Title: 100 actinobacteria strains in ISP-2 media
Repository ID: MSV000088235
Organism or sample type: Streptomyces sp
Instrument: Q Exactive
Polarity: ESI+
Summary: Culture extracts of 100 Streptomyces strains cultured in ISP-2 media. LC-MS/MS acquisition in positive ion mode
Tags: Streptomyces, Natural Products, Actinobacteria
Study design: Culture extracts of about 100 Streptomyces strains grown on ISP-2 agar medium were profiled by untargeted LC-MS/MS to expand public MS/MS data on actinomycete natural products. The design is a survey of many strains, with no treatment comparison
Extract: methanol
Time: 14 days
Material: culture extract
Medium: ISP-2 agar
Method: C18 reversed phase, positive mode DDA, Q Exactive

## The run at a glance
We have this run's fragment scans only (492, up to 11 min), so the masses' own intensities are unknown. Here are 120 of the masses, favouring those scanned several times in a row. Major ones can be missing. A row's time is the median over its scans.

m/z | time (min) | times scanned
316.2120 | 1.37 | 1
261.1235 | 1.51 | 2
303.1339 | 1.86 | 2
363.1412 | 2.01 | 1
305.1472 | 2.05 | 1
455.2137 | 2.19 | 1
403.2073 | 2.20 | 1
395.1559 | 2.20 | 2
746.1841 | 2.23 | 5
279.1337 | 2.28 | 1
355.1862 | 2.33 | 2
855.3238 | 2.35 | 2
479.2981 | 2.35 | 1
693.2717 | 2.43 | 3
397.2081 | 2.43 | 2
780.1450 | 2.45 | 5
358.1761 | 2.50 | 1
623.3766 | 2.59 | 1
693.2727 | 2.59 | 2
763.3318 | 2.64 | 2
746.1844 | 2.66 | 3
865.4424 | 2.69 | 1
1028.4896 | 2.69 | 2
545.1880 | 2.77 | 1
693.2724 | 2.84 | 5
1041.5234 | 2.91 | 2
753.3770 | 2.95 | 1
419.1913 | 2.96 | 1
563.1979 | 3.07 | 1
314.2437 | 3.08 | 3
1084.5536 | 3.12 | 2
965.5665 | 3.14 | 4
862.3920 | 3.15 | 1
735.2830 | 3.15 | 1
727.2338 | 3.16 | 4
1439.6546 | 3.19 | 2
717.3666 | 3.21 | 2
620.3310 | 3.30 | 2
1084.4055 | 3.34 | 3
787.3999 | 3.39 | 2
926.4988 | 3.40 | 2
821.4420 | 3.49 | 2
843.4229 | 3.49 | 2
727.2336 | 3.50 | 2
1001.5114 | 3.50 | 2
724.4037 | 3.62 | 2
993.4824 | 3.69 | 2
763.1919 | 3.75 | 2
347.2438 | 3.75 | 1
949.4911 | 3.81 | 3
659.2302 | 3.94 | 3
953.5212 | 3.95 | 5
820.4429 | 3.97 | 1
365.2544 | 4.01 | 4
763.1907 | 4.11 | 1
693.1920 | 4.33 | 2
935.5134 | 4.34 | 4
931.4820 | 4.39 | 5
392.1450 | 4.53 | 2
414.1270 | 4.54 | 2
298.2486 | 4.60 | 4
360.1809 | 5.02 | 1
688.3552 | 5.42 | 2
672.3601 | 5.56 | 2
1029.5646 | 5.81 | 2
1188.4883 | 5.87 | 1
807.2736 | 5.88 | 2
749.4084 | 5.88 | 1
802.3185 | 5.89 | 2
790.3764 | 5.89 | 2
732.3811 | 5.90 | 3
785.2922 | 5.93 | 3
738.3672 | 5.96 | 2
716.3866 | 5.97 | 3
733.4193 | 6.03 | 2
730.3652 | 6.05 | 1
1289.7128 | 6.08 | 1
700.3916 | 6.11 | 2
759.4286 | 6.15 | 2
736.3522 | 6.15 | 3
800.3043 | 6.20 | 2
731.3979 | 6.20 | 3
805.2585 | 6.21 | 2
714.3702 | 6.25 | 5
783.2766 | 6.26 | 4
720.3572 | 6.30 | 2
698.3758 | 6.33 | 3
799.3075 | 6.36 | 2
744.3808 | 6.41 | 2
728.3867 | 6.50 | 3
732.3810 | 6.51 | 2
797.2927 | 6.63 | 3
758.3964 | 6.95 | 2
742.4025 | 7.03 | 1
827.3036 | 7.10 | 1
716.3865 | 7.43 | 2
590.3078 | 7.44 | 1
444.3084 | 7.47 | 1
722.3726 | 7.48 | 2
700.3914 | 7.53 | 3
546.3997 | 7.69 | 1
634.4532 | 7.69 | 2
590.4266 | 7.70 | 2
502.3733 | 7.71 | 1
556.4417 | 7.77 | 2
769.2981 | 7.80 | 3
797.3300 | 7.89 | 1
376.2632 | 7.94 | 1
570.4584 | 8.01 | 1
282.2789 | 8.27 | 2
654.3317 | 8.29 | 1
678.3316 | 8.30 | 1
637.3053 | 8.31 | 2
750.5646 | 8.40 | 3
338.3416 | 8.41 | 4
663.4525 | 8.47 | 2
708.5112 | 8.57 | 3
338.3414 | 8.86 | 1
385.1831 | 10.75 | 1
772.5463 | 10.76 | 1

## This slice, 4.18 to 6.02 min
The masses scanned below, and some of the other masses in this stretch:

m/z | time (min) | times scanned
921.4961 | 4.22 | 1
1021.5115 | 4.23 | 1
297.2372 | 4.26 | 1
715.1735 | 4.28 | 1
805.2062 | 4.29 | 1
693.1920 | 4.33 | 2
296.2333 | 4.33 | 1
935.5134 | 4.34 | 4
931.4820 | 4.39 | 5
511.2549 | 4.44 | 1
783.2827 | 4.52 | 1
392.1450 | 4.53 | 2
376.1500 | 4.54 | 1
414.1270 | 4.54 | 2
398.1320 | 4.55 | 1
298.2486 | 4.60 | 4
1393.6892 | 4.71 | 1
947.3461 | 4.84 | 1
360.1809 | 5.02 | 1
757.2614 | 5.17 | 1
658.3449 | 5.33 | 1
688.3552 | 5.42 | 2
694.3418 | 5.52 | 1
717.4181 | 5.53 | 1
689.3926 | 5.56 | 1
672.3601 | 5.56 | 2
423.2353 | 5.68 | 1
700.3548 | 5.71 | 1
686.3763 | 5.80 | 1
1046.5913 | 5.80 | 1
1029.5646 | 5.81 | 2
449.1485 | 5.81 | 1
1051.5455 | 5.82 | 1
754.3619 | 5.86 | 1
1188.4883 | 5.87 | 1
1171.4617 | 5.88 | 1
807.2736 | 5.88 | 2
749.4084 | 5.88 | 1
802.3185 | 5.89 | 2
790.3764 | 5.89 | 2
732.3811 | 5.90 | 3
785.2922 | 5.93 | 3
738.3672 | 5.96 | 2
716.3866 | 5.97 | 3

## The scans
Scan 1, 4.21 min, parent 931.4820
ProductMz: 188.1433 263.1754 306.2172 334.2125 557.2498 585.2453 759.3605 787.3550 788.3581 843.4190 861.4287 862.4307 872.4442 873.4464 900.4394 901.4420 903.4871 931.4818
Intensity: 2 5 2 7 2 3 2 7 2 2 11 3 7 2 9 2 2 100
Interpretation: Mass differences fit CO to 903.4871, CH5N to 900.4394.

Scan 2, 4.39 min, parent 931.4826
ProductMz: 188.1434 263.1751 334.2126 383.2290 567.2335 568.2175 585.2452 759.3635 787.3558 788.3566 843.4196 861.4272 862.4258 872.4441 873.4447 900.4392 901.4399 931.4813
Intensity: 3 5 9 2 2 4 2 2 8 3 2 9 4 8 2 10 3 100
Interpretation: Mass differences fit CH5N to 900.4392.

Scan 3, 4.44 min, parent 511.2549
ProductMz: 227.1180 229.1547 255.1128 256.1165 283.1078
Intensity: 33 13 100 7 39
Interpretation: Likely formula C27H34N4O6 ([M+H]+, ion C27H35N4O6+). Confidence 0.95.
Peaks:
- 283.1078: C16H15N2O3+
- 255.1128: C15H15N2O2+
- 229.1547: C11H21N2O3+
- 227.1180: C14H15N2O+

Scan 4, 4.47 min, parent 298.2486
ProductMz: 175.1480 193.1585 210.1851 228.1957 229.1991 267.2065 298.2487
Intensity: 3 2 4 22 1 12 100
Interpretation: Tentative composition C16H32N3O2+. A better scan would help confirm this. Confidence 0.71.
Peaks:
- 298.2487: C16H32N3O2+ precursor
- 267.2065: C15H27N2O2+ (CH5N lost)
- 228.1957: C13H26NO2+ (C3H6N2 lost)
- 210.1851: C13H24NO+ (C3H8N2O lost)
- 193.1585: C13H21O+
- 175.1480: C13H19+

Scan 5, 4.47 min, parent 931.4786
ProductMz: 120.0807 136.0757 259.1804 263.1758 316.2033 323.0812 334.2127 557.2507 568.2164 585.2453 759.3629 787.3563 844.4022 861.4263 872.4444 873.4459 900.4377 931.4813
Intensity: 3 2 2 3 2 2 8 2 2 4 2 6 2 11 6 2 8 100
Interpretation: Mass differences fit CH5N to 900.4377. Small ions: 120.0807 C8H10N+. Often a marker: 120.0807 (phenylalanine immonium); isomers are possible.

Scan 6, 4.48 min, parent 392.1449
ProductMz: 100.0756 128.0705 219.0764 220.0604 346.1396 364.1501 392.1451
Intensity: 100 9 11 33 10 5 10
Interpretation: Tentative composition C18H22N3O7+. Confidence 0.88.
Peaks:
- 392.1451: C18H22N3O7+ precursor
- 364.1501: C17H22N3O6+ (CO lost)
- 346.1396: C17H20N3O5+ (CH2O2 lost)
- 220.0604: C11H10NO4+
- 219.0764: C11H11N2O3+
- 128.0705: C6H10NO2+
- 100.0756: C5H10NO+

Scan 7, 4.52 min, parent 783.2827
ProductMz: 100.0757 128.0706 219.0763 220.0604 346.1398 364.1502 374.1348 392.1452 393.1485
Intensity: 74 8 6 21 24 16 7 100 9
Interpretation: Likely formula C18H21N3O7 ([2M+H]+, ion C36H43N6O14+). Another ion of the same compound would help confirm this. Confidence 0.75.
Peaks:
- 374.1348: C18H20N3O6+
- 364.1502: C17H22N3O6+
- 346.1398: C17H20N3O5+
- 220.0604: C11H10NO4+
- 219.0763: C11H11N2O3+
- 128.0706: C6H10NO2+
- 100.0757: C5H10NO+

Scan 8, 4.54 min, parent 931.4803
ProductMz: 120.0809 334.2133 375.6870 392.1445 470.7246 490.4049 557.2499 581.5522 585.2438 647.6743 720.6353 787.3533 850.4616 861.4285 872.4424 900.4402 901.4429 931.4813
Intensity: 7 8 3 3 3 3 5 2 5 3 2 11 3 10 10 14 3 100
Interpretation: Mass differences fit CH5N to 900.4402. Small ions: 120.0809 C8H10N+. Often a marker: 120.0809 (phenylalanine immonium); isomers are possible.

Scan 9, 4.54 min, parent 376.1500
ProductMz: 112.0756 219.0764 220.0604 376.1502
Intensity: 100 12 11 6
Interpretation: Likely formula C18H21N3O6 ([M+H]+, ion C18H22N3O6+). Confidence 0.86. Likely class: Carboxylic acids and derivatives.
Peaks:
- 376.1502: C18H22N3O6+ precursor
- 220.0604: C11H10NO4+
- 219.0764: C11H11N2O3+
- 112.0756: C6H10NO+

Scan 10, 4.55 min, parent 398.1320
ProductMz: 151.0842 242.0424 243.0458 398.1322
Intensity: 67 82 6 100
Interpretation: Comes out with scan 9, and the two masses fit one molecule, C18H21N3O6, as [M+H]+ there and [M+Na]+ here. The ion is then C18H21N3NaO6+.
Peaks:
- 398.1322: C18H21N3NaO6+ precursor
- 242.0424: C11H9NNaO4+
- 151.0842: C6H12N2NaO+

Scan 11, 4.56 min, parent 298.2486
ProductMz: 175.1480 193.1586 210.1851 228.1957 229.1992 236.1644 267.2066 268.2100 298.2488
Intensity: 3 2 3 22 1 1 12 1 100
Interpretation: Tentative composition C16H32N3O2+. A better scan would help confirm this. Confidence 0.74.
Peaks:
- 298.2488: C16H32N3O2+ precursor
- 267.2066: C15H27N2O2+ (CH5N lost)
- 228.1957: C13H26NO2+ (C3H6N2 lost)
- 210.1851: C13H24NO+ (C3H8N2O lost)
- 193.1586: C13H21O+
- 175.1480: C13H19+

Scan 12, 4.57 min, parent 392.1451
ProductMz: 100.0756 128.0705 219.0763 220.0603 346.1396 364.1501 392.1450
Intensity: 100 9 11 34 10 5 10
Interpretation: Appears at about the same time as scan 7, and the two masses fit one molecule, C18H21N3O7, as [2M+H]+ there and [M+H]+ here. That would make the ion C18H22N3O7+.
Peaks:
- 392.1450: C18H22N3O7+ precursor
- 364.1501: C17H22N3O6+ (CO lost)
- 346.1396: C17H20N3O5+ (CH2O2 lost)
- 220.0603: C11H10NO4+
- 219.0763: C11H11N2O3+
- 128.0705: C6H10NO2+
- 100.0756: C5H10NO+

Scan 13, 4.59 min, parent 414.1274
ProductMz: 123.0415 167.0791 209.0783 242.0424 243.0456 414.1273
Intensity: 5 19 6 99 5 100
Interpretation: Appears at about the same time as scan 7, and together they fit one molecule, C18H21N3O7, as [2M+H]+ there and [M+Na]+ here. That would make the ion C18H21N3NaO7+.
Peaks:
- 414.1273: C18H21N3NaO7+ precursor
- 242.0424: C11H9NNaO4+
- 209.0783: C9H14NaO4+
- 167.0791: C6H12N2NaO2+
- 123.0415: C5H8NaO2+

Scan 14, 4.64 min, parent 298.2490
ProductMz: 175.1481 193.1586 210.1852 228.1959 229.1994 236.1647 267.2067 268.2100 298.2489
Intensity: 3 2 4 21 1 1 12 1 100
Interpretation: Tentative composition C16H32N3O2+. A better scan would help confirm this. Confidence 0.77.
Peaks:
- 298.2489: C16H32N3O2+ precursor
- 267.2067: C15H27N2O2+ (CH5N lost)
- 228.1959: C13H26NO2+ (C3H6N2 lost)
- 210.1852: C13H24NO+ (C3H8N2O lost)
- 193.1586: C13H21O+
- 175.1481: C13H19+

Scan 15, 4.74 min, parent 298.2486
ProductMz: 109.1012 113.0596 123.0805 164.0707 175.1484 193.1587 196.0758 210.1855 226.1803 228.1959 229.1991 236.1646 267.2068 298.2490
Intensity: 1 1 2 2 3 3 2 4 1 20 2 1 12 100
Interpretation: Tentative composition C16H32N3O2+. A better scan would help confirm this. Confidence 0.74.
Peaks:
- 298.2490: C16H32N3O2+ precursor
- 267.2068: C15H27N2O2+ (CH5N lost)
- 228.1959: C13H26NO2+ (C3H6N2 lost)
- 226.1803: C13H24NO2+ (C3H8N2 lost)
- 210.1855: C13H24NO+ (C3H8N2O lost)
- 193.1587: C13H21O+
- 175.1484: C13H19+
- 123.0805: C8H11O+
- 113.0596: C6H9O2+
- 109.1012: C8H13+

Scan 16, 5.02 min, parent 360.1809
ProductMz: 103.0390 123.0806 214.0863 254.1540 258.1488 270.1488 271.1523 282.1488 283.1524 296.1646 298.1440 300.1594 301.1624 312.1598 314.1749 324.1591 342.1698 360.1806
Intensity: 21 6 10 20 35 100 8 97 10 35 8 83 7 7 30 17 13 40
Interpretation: Likely formula C20H25NO5 ([M+H]+, ion C20H26NO5+). Confidence 0.95.
Peaks:
- 360.1806: C20H26NO5+ precursor
- 342.1698: C20H24NO4+ (H2O lost)
- 324.1591: C20H22NO3+ (2 H2O lost)
- 314.1749: C19H24NO3+ (CH2O2 lost)
- 312.1598: C19H22NO3+ (CH4O2 lost)
- 300.1594: C18H22NO3+ (C2H4O2 lost)
- 298.1440: C18H20NO3+ (C2H6O2 lost)
- 296.1646: C19H22NO2+ (CH2O2 + H2O lost)
- 282.1488: C18H20NO2+ (C2H6O3 lost)
- 270.1488: C17H20NO2+ (C3H6O3 lost)
- 258.1488: C16H20NO2+
- 254.1540: C17H20NO+
- 214.0863: C13H12NO2+
- 123.0806: C8H11O+
- 103.0390: C4H7O3+

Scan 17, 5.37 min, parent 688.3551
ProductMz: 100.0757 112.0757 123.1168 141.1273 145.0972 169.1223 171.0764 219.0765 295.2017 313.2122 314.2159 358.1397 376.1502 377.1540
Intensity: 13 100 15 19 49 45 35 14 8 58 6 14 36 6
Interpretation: Small ions: 171.0764 C7H11N2O3+, 145.0972 C6H13N2O2+, 123.1168 C9H15+, 100.0757 C5H10NO+.

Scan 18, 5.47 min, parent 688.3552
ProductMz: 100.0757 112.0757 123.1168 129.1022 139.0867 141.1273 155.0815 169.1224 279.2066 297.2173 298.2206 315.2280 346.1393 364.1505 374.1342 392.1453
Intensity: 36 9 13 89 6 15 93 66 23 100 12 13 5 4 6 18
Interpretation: Tentative composition C34H50N5O10+. Confidence 0.60.
Peaks:
- 392.1453: C18H22N3O7+
- 374.1342: C18H20N3O6+
- 364.1505: C17H22N3O6+
- 346.1393: C17H20N3O5+
- 315.2280: C16H31N2O4+
- 297.2173: C16H29N2O3+
- 279.2066: C16H27N2O2+
- 169.1224: C10H17O2+
- 155.0815: C7H11N2O2+
- 141.1273: C9H17O+
- 139.0867: C7H11N2O+
- 129.1022: C6H13N2O+
- 123.1168: C9H15+
- 112.0757: C6H10NO+
- 100.0757: C5H10NO+
Possible structures for C34H49N5O10 [M+H]+ (probability):
- 0.29 CCCCCCCC(CC(=O)NC1CCCCN(O)C1=O)OC(=O)C(CCCCN(O)C=O)NC(=O)c1nc(-c2ccccc2O)oc1C
- 0.71 something else

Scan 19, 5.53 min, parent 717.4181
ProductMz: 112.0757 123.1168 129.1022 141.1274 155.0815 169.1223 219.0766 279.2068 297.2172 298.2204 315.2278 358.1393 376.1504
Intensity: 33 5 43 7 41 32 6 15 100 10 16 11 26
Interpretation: Small ions: 123.1168 C9H15+. Formula candidates: C35H61N2O13+ 0.13.

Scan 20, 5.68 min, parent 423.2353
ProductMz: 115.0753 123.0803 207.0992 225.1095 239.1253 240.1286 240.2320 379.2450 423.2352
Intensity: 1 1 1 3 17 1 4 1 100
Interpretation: Bonactin, C21H36O7, [M+Na]+, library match (level 2). SMILES CCC(O)CC1CCC(C(C)C(=O)OC(C)CC2CCC(C(C)C(=O)O)O2)O1.
Peaks:
- 423.2352: C21H36NaO7+ precursor
- 379.2450: C20H36NaO5+ (CO2 lost)
- 239.1253: C11H20NaO4+
- 225.1095: C10H18NaO4+
- 207.0992: C10H16NaO3+

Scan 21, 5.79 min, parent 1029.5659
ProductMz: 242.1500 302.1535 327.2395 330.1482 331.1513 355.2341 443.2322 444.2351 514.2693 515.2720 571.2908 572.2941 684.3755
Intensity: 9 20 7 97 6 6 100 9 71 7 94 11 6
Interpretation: Likely formula C27H38N4O6 ([2M+H]+, ion C54H77N8O12+). Another ion of the same compound would help confirm this. Confidence 0.70.
Peaks:
- 330.1482: C22H20NO2+
- 327.2395: C16H31N4O3+
- 302.1535: C21H20NO+
- 242.1500: C11H20N3O3+

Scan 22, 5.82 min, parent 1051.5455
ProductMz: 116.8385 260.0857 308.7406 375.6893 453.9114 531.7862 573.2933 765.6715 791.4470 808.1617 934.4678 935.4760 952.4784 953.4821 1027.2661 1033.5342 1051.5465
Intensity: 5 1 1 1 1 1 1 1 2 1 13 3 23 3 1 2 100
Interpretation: Appears at about the same time as scan 21, and the two masses fit one molecule, C27H38N4O6, as [2M+H]+ there and [2M+Na]+ here. That would make the ion C54H76N8NaO12+.
Peaks:
- 1051.5465: C54H76N8NaO12+ precursor
- 1033.5342: C54H74N8NaO11+ (H2O lost)

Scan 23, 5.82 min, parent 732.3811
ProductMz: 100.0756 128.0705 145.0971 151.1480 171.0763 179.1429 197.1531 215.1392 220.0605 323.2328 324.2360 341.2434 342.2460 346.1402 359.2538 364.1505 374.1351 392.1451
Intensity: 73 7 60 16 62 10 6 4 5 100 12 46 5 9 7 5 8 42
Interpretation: Likely formula C36H53N5O11 ([M+H]+, ion C36H54N5O11+). Confidence 0.98. Likely class: Carboxylic acids and derivatives.
Peaks:
- 374.1351: C18H20N3O6+
- 364.1505: C17H22N3O6+
- 359.2538: C18H35N2O5+
- 346.1402: C17H20N3O5+
- 341.2434: C18H33N2O4+
- 323.2328: C18H31N2O3+
- 220.0605: C11H10NO4+
- 215.1392: C10H19N2O3+
- 197.1531: C12H21O2+
- 179.1429: C12H19O+
- 171.0763: C7H11N2O3+
- 151.1480: C11H19+
- 145.0971: C6H13N2O2+
- 128.0705: C6H10NO2+
- 100.0756: C5H10NO+

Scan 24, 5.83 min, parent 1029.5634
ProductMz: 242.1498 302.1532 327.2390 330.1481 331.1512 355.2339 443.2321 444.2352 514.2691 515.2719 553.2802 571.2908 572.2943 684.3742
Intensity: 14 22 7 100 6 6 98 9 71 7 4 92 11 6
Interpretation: Likely formula C27H38N4O6 ([2M+H]+, ion C54H77N8O12+). Another ion of the same compound would help confirm this. Confidence 0.73.
Peaks:
- 330.1481: C22H20NO2+
- 327.2390: C16H31N4O3+
- 302.1532: C21H20NO+
- 242.1498: C11H20N3O3+

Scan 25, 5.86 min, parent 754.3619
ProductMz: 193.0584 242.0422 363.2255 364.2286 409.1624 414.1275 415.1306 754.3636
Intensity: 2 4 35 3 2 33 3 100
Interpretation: Appears at about the same time as scan 23, and together they fit one molecule, C36H53N5O11, as [M+H]+ there and [M+Na]+ here. The ion is then C36H53N5NaO11+.
Peaks:
- 754.3636: C36H53N5NaO11+ precursor
- 242.0422: C11H9NNaO4+
- 193.0584: C7H10N2NaO3+

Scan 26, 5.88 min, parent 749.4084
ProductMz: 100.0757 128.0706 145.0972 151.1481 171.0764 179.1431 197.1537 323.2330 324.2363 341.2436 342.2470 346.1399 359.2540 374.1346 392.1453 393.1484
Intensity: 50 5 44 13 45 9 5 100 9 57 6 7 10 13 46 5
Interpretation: Appears at about the same time as scan 23, and together they fit one molecule, C36H53N5O11, as [M+H]+ there and [M+NH4]+ here. The ion is then C36H57N6O11+.
Peaks:
- 374.1346: C18H20N3O6+
- 346.1399: C17H20N3O5+
- 323.2330: C18H31N2O3+
- 197.1537: C12H21O2+
- 179.1431: C12H19O+
- 171.0764: C7H11N2O3+
- 151.1481: C11H19+
- 145.0972: C6H13N2O2+
- 128.0706: C6H10NO2+
- 100.0757: C5H10NO+

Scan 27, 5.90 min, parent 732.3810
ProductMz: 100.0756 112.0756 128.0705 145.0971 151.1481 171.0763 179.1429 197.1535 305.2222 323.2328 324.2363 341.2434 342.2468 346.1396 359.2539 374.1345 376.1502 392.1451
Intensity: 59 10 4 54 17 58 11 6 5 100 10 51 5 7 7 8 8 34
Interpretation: Likely formula C36H53N5O11 ([M+H]+, ion C36H54N5O11+). Confidence 0.98.
Peaks:
- 376.1502: C18H22N3O6+
- 374.1345: C18H20N3O6+
- 359.2539: C18H35N2O5+
- 346.1396: C17H20N3O5+
- 341.2434: C18H33N2O4+
- 323.2328: C18H31N2O3+
- 305.2222: C18H29N2O2+
- 197.1535: C12H21O2+
- 179.1429: C12H19O+
- 171.0763: C7H11N2O3+
- 151.1481: C11H19+
- 145.0971: C6H13N2O2+
- 128.0705: C6H10NO2+
- 112.0756: C6H10NO+
- 100.0756: C5H10NO+

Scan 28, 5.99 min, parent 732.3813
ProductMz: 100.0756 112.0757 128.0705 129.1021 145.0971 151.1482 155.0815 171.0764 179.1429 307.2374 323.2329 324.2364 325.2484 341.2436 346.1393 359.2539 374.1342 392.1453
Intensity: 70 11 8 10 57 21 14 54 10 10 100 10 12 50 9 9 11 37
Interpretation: Likely formula C36H53N5O11 ([M+H]+, ion C36H54N5O11+). Confidence 0.98. Likely class: Carboxylic acids and derivatives.
Peaks:
- 374.1342: C18H20N3O6+
- 359.2539: C18H35N2O5+
- 346.1393: C17H20N3O5+
- 341.2436: C18H33N2O4+
- 325.2484: C18H33N2O3+
- 323.2329: C18H31N2O3+
- 307.2374: C18H31N2O2+
- 179.1429: C12H19O+
- 171.0764: C7H11N2O3+
- 155.0815: C7H11N2O2+
- 151.1482: C11H19+
- 145.0971: C6H13N2O2+
- 129.1021: C6H13N2O+
- 128.0705: C6H10NO2+
- 112.0757: C6H10NO+
- 100.0756: C5H10NO+

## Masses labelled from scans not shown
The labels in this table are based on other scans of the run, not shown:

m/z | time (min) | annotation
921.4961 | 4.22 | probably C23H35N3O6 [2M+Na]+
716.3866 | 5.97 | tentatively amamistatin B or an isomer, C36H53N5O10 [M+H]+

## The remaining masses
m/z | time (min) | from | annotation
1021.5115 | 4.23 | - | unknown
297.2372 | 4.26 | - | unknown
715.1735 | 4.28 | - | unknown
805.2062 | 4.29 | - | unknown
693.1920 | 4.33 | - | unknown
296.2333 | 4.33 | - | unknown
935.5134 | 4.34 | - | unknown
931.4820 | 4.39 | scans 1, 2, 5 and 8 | unknown
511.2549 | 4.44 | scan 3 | probably C27H34N4O6 [M+H]+
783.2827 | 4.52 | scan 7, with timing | probably [2M+H]+ of the molecule that gives 414.1270 (C18H21N3O7)
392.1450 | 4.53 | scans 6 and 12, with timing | probably [M+H]+ of the molecule that gives 414.1270 (C18H21N3O7)
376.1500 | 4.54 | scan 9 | probably C18H21N3O6 [M+H]+
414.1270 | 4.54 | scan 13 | probably C18H21N3O7 [M+Na]+
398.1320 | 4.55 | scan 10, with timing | probably [M+Na]+ of the molecule that gives 376.1500 (C18H21N3O6)
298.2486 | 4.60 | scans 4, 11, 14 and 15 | tentatively C16H32N3O2+
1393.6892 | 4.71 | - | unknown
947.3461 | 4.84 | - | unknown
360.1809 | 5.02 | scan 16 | probably C20H25NO5 [M+H]+
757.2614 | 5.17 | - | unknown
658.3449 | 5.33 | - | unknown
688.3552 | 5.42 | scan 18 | tentatively C34H50N5O10+
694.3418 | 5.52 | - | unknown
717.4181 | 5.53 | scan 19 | unknown
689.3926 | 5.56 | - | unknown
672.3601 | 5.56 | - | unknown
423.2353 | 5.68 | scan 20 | putatively Bonactin, C21H36O7 [M+Na]+
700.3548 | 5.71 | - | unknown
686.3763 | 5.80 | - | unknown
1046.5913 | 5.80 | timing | probably [2M+NH4]+ of the molecule that gives 1029.5646 (C27H38N4O6)
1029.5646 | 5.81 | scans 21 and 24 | probably C27H38N4O6 [2M+H]+
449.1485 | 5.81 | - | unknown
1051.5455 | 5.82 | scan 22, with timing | probably [2M+Na]+ of the molecule that gives 1029.5646 (C27H38N4O6)
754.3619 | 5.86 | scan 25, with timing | probably [M+Na]+ of the molecule that gives 732.3811 (C36H53N5O11)
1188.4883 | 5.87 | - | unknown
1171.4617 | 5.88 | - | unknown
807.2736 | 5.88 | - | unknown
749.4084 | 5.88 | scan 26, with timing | probably [M+NH4]+ of the molecule that gives 732.3811 (C36H53N5O11)
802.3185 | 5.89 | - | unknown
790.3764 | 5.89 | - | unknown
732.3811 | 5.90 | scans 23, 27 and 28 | probably C36H53N5O11 [M+H]+
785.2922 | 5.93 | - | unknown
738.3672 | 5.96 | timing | probably [M+Na]+ of the molecule that gives 716.3866 (tentatively amamistatin B or an isomer)

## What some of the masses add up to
- At 4.54 min, 2 masses probably come from one molecule, C18H21N3O6: 376.1500 [M+H]+ and 398.1320 [M+Na]+.
- At 4.54 min, 3 masses probably come from one molecule, C18H21N3O7: 414.1270 [M+Na]+, 392.1450 [M+H]+ and 783.2827 [2M+H]+.
- At 5.81 min, 3 masses probably come from one molecule, C27H38N4O6: 1029.5646 [2M+H]+, 1051.5455 [2M+Na]+ and 1046.5913 [2M+NH4]+.
- At 5.90 min, 3 masses probably come from one molecule, C36H53N5O11: 732.3811 [M+H]+, 754.3619 [M+Na]+ and 749.4084 [M+NH4]+.
- At 5.97 min, 2 masses probably come from one molecule, tentatively amamistatin B or an isomer (C36H53N5O10): 716.3866 [M+H]+ and 738.3672 [M+Na]+.